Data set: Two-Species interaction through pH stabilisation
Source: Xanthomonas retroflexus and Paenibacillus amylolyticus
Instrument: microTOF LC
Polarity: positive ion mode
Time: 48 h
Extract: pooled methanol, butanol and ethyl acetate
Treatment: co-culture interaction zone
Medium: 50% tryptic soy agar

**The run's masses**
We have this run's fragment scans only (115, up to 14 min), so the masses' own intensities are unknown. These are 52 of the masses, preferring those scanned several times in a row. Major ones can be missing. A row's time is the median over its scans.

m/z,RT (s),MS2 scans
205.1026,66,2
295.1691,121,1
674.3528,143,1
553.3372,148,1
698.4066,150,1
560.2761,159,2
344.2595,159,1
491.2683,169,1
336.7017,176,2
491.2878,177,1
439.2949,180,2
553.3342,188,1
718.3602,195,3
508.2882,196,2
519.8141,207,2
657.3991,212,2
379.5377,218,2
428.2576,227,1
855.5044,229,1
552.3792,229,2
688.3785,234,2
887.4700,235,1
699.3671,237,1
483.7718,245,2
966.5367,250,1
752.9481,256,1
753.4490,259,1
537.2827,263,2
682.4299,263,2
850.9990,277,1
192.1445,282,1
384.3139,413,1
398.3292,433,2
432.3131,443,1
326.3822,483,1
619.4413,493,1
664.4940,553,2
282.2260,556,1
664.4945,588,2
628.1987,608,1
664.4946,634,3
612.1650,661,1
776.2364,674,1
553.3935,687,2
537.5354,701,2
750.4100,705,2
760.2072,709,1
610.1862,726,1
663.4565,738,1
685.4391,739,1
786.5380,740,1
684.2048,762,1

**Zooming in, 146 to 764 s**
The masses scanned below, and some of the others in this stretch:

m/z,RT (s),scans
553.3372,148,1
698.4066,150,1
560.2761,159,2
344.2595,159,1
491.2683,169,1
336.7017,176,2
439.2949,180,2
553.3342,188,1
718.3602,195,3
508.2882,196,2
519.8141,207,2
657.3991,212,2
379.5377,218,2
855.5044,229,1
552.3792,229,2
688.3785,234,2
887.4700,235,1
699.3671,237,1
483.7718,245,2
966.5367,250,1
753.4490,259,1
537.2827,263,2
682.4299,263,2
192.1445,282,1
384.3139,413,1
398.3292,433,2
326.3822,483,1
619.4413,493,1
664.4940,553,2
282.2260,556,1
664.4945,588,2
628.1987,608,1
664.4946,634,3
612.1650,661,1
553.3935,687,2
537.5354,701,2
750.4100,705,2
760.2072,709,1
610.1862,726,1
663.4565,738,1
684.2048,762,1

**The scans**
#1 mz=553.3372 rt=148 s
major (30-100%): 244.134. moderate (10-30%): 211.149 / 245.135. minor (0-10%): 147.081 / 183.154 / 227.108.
Ion formula probably C26H45N6O7+.
Structure candidates for C26H44N6O7 [M+H]+, most likely first: CC(C)CC(N)C(=O)N1CCCC1C(=O)NC(C(=O)N1CCCC1C(=O)NC(CCC(N)=O)C(=O)O)C(C)C, p=0.22; not listed, p=0.78

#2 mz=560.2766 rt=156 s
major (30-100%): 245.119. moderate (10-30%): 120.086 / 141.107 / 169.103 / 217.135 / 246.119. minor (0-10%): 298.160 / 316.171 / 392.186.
[M+H]+ of C27H37N5O8; probably CC(N)C(=O)N1CCCC1C(=O)NC(Cc1ccccc1)C(=O)N1CCCC1C(=O)NC(CCC(=O)O)C(=O)O or a near isomer.

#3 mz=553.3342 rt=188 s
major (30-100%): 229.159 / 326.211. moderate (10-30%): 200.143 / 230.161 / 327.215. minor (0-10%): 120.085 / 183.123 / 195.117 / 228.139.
Tentatively CCC(C)C(NC(=O)C(N)CC(N)=O)C(=O)N1CCCC1C(=O)N1CCCC1C(=O)NC(CC(C)C)C(=O)O or a related isomer (C26H44N6O7, [M+H]+). Likely class: Polypeptides. This scan alone may not settle the call.
Structure candidates for C26H44N6O7 [M+H]+, most likely first: CCC(C)C(NC(=O)C(N)CC(N)=O)C(=O)N1CCCC1C(=O)N1CCCC1C(=O)NC(CC(C)C)C(=O)O, p=0.29; CCC(C)C(NC(=O)C1CCCN1C(=O)C1CCCN1C(=O)C(NC(=O)C(N)CC(N)=O)C(C)CC)C(=O)O (in silico), p=0.04; not listed, p=0.67

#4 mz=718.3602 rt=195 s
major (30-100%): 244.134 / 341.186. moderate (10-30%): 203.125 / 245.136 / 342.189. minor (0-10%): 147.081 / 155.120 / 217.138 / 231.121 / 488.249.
Ion formula probably C34H52N7O8S+.

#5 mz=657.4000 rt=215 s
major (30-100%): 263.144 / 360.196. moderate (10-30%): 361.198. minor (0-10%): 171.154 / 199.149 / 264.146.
Assigned product ions: 263.144 C19H19O+, 199.149 C15H19+. [M+H]+ of C34H52N6O7; probably CC(C)C(N)C(=O)NC(C(=O)NC(C(=O)N1CCCC1C(=O)N1CCCC1C(=O)NC(Cc1ccccc1)C(=O)O)C(C)C)C(C)C or a near isomer.

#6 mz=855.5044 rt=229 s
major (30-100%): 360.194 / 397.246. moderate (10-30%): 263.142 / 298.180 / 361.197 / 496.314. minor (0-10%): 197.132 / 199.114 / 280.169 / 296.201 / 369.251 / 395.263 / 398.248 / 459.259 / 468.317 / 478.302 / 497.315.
Tentatively CC(C)C(NC(=O)C(NC(=O)C1CCCN1C(=O)C(N)C(C)O)C(C)C)C(=O)NC(C(=O)N1CCCC1C(=O)N1CCCC1C(=O)NC(Cc1ccccc1)C(=O)O)C(C)C or a related isomer (C43H66N8O10, [M+H]+). Likely class: Polypeptides. This scan alone may not settle the call.
Structure candidates for C43H66N8O10 [M+H]+, most likely first: CC(C)C(NC(=O)C(NC(=O)C1CCCN1C(=O)C(N)C(C)O)C(C)C)C(=O)NC(C(=O)N1CCCC1C(=O)N1CCCC1C(=O)NC(Cc1ccccc1)C(=O)O)C(C)C, p=0.37; not listed, p=0.63

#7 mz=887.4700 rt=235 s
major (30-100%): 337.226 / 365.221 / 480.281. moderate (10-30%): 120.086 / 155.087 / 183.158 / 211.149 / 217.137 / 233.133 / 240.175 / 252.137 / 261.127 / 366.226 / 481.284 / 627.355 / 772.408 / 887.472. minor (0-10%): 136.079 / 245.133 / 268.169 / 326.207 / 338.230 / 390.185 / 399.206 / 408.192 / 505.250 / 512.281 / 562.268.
Ion C46H63N8O10+, likely [M+H]+ of C46H62N8O10; structure open. This scan alone may not settle the call.
Structure candidates for C46H62N8O10 [M+H]+, most likely first: CCC(C)C(NC(=O)C1CCCN1C(=O)CNC(=O)C1CCCN1C(=O)C(Cc1ccccc1)NC(=O)C1CCCN1C(=O)C(N)Cc1ccc(O)cc1)C(=O)N1CCCC1C(=O)O, p=0.26; not listed, p=0.74

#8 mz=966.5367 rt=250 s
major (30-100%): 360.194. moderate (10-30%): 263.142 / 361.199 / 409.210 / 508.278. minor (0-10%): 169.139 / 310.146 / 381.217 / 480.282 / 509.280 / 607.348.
Ion formula probably C48H72N9O12+. This scan alone may not settle the call.

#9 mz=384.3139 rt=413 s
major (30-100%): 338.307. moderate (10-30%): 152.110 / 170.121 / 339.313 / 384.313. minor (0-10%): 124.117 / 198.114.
Mass differences fit CH2O2 to 338.307. Assigned ions: 338.307 C21H40NO2+, 198.114 C10H16NO3+. Ion formula probably C22H42NO4+.

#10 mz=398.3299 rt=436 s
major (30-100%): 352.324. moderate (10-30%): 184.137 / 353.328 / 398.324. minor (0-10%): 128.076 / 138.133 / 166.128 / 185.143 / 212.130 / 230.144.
Mass differences fit CH2O2 to 352.324. Fragment formulas: 352.324 C22H42NO2+, 212.130 C11H18NO3+. Ion formula probably C23H44NO4+.

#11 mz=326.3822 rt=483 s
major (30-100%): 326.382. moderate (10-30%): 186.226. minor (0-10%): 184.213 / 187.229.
Ion formula probably C22H48N+. This scan alone may not settle the call.

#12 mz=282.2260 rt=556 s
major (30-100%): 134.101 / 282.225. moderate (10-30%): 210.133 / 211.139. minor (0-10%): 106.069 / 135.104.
Assigned product ions: 210.133 C12H20NS+, 134.101 C6H16NS+, 106.069 C4H12NS+. Ion formula probably C17H32NS+.

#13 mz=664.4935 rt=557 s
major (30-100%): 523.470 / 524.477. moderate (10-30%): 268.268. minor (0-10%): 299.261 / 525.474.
Probably PE 30:0, C35H70NO8P, as [M+H]+. This scan alone may not settle the call.

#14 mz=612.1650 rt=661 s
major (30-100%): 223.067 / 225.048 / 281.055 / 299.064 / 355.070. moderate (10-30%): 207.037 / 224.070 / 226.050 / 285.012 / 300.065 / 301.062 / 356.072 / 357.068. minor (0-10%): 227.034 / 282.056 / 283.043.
Likely siloxane background ion. This scan alone may not settle the call.

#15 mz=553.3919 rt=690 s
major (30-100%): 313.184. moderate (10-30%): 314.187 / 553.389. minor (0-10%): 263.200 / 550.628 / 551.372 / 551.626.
Ion C30H58NaO5S+, likely [M+Na]+ of C30H58O5S; structure open.
Structure candidates for C30H58O5S [M+Na]+, most likely first: Didodecyl 3,3'-sulphinylbispropionate, CCCCCCCCCCCCOC(=O)CC[S+]([O-])CCC(=O)OCCCCCCCCCCCC, p=0.37; not listed, p=0.63

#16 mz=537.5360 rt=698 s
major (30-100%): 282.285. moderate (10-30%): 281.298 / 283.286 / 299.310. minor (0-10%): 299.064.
Ion formula probably C34H69N2O2+. This scan alone may not settle the call. Some main peaks are unassigned, so the spectrum may be mixed.

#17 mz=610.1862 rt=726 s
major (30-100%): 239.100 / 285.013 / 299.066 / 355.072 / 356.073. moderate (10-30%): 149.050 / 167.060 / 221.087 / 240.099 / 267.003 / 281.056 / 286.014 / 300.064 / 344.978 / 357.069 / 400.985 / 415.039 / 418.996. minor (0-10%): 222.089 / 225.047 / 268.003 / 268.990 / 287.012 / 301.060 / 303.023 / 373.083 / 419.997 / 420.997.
Likely siloxane background ion.

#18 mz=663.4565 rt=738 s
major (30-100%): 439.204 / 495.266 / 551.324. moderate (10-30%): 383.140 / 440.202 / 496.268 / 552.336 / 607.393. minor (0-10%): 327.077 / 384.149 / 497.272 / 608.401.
Mass differences fit C4H8 to 607.393. Fragments: 495.266 C30H40O4P+, 439.204 C26H32O4P+, 383.140 C22H24O4P+. [M+H]+ of C42H63O4P, probably Tris(2,4-di-tert-butylphenyl)phosphate, CC(C)(C)c1ccc(OP(=O)(Oc2ccc(C(C)(C)C)cc2C(C)(C)C)Oc2ccc(C(C)(C)C)cc2C(C)(C)C)c(C(C)(C)C)c1. Likely class: Organic phosphoric acids and derivatives.
Structure candidates for C42H63O4P [M+H]+, most likely first: Tris(2,4-di-tert-butylphenyl)phosphate, CC(C)(C)c1ccc(OP(=O)(Oc2ccc(C(C)(C)C)cc2C(C)(C)C)Oc2ccc(C(C)(C)C)cc2C(C)(C)C)c(C(C)(C)C)c1, p=0.84; not listed, p=0.16

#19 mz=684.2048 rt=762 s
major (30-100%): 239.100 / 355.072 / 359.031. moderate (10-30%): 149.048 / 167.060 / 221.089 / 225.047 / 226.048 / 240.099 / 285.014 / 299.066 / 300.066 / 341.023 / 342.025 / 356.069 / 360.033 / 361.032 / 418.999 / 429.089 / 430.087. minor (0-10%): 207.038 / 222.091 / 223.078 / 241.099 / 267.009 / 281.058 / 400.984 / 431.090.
Likely siloxane background ion.

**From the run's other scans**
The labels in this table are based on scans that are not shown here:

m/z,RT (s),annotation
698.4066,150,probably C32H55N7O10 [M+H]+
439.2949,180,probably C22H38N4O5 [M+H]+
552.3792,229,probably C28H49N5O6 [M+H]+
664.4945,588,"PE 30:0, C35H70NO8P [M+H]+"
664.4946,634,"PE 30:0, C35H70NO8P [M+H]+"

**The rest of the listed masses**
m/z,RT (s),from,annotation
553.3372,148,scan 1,tentatively C26H45N6O7+
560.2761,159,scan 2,"likely CC(N)C(=O)N1CCCC1C(=O)NC(Cc1ccccc1)C(=O)N1CCCC1C(=O)NC(CCC(=O)O)C(=O)O or an isomer, C27H37N5O8 [M+H]+"
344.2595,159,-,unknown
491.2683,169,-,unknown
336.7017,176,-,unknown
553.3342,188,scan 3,"tentatively CCC(C)C(NC(=O)C(N)CC(N)=O)C(=O)N1CCCC1C(=O)N1CCCC1C(=O)NC(CC(C)C)C(=O)O or an isomer, C26H44N6O7 [M+H]+"
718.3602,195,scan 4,tentatively C34H52N7O8S+
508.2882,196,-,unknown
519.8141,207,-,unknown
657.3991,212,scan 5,"likely CC(C)C(N)C(=O)NC(C(=O)NC(C(=O)N1CCCC1C(=O)N1CCCC1C(=O)NC(Cc1ccccc1)C(=O)O)C(C)C)C(C)C or an isomer, C34H52N6O7 [M+H]+"
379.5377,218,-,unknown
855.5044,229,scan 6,"tentatively CC(C)C(NC(=O)C(NC(=O)C1CCCN1C(=O)C(N)C(C)O)C(C)C)C(=O)NC(C(=O)N1CCCC1C(=O)N1CCCC1C(=O)NC(Cc1ccccc1)C(=O)O)C(C)C or an isomer, C43H66N8O10 [M+H]+"
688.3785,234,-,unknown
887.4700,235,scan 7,probably C46H62N8O10 [M+H]+
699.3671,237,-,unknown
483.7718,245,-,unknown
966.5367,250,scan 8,tentatively C48H72N9O12+
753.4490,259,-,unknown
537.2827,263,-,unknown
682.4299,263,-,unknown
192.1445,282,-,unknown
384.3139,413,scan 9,tentatively C22H42NO4+
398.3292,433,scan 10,tentatively C23H44NO4+
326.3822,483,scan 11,tentatively C22H48N+
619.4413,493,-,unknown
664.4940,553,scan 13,"likely PE 30:0, C35H70NO8P [M+H]+"
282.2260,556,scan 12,tentatively C17H32NS+
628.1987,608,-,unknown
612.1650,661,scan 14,probably a siloxane background ion
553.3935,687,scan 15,probably C30H58O5S [M+Na]+
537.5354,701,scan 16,tentatively C34H69N2O2+ (the spectrum may be mixed)
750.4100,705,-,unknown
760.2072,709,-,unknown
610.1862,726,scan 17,probably a siloxane background ion
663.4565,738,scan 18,"likely Tris(2,4-di-tert-butylphenyl)phosphate, C42H63O4P [M+H]+, usually a lab contaminant"
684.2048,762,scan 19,probably a siloxane background ion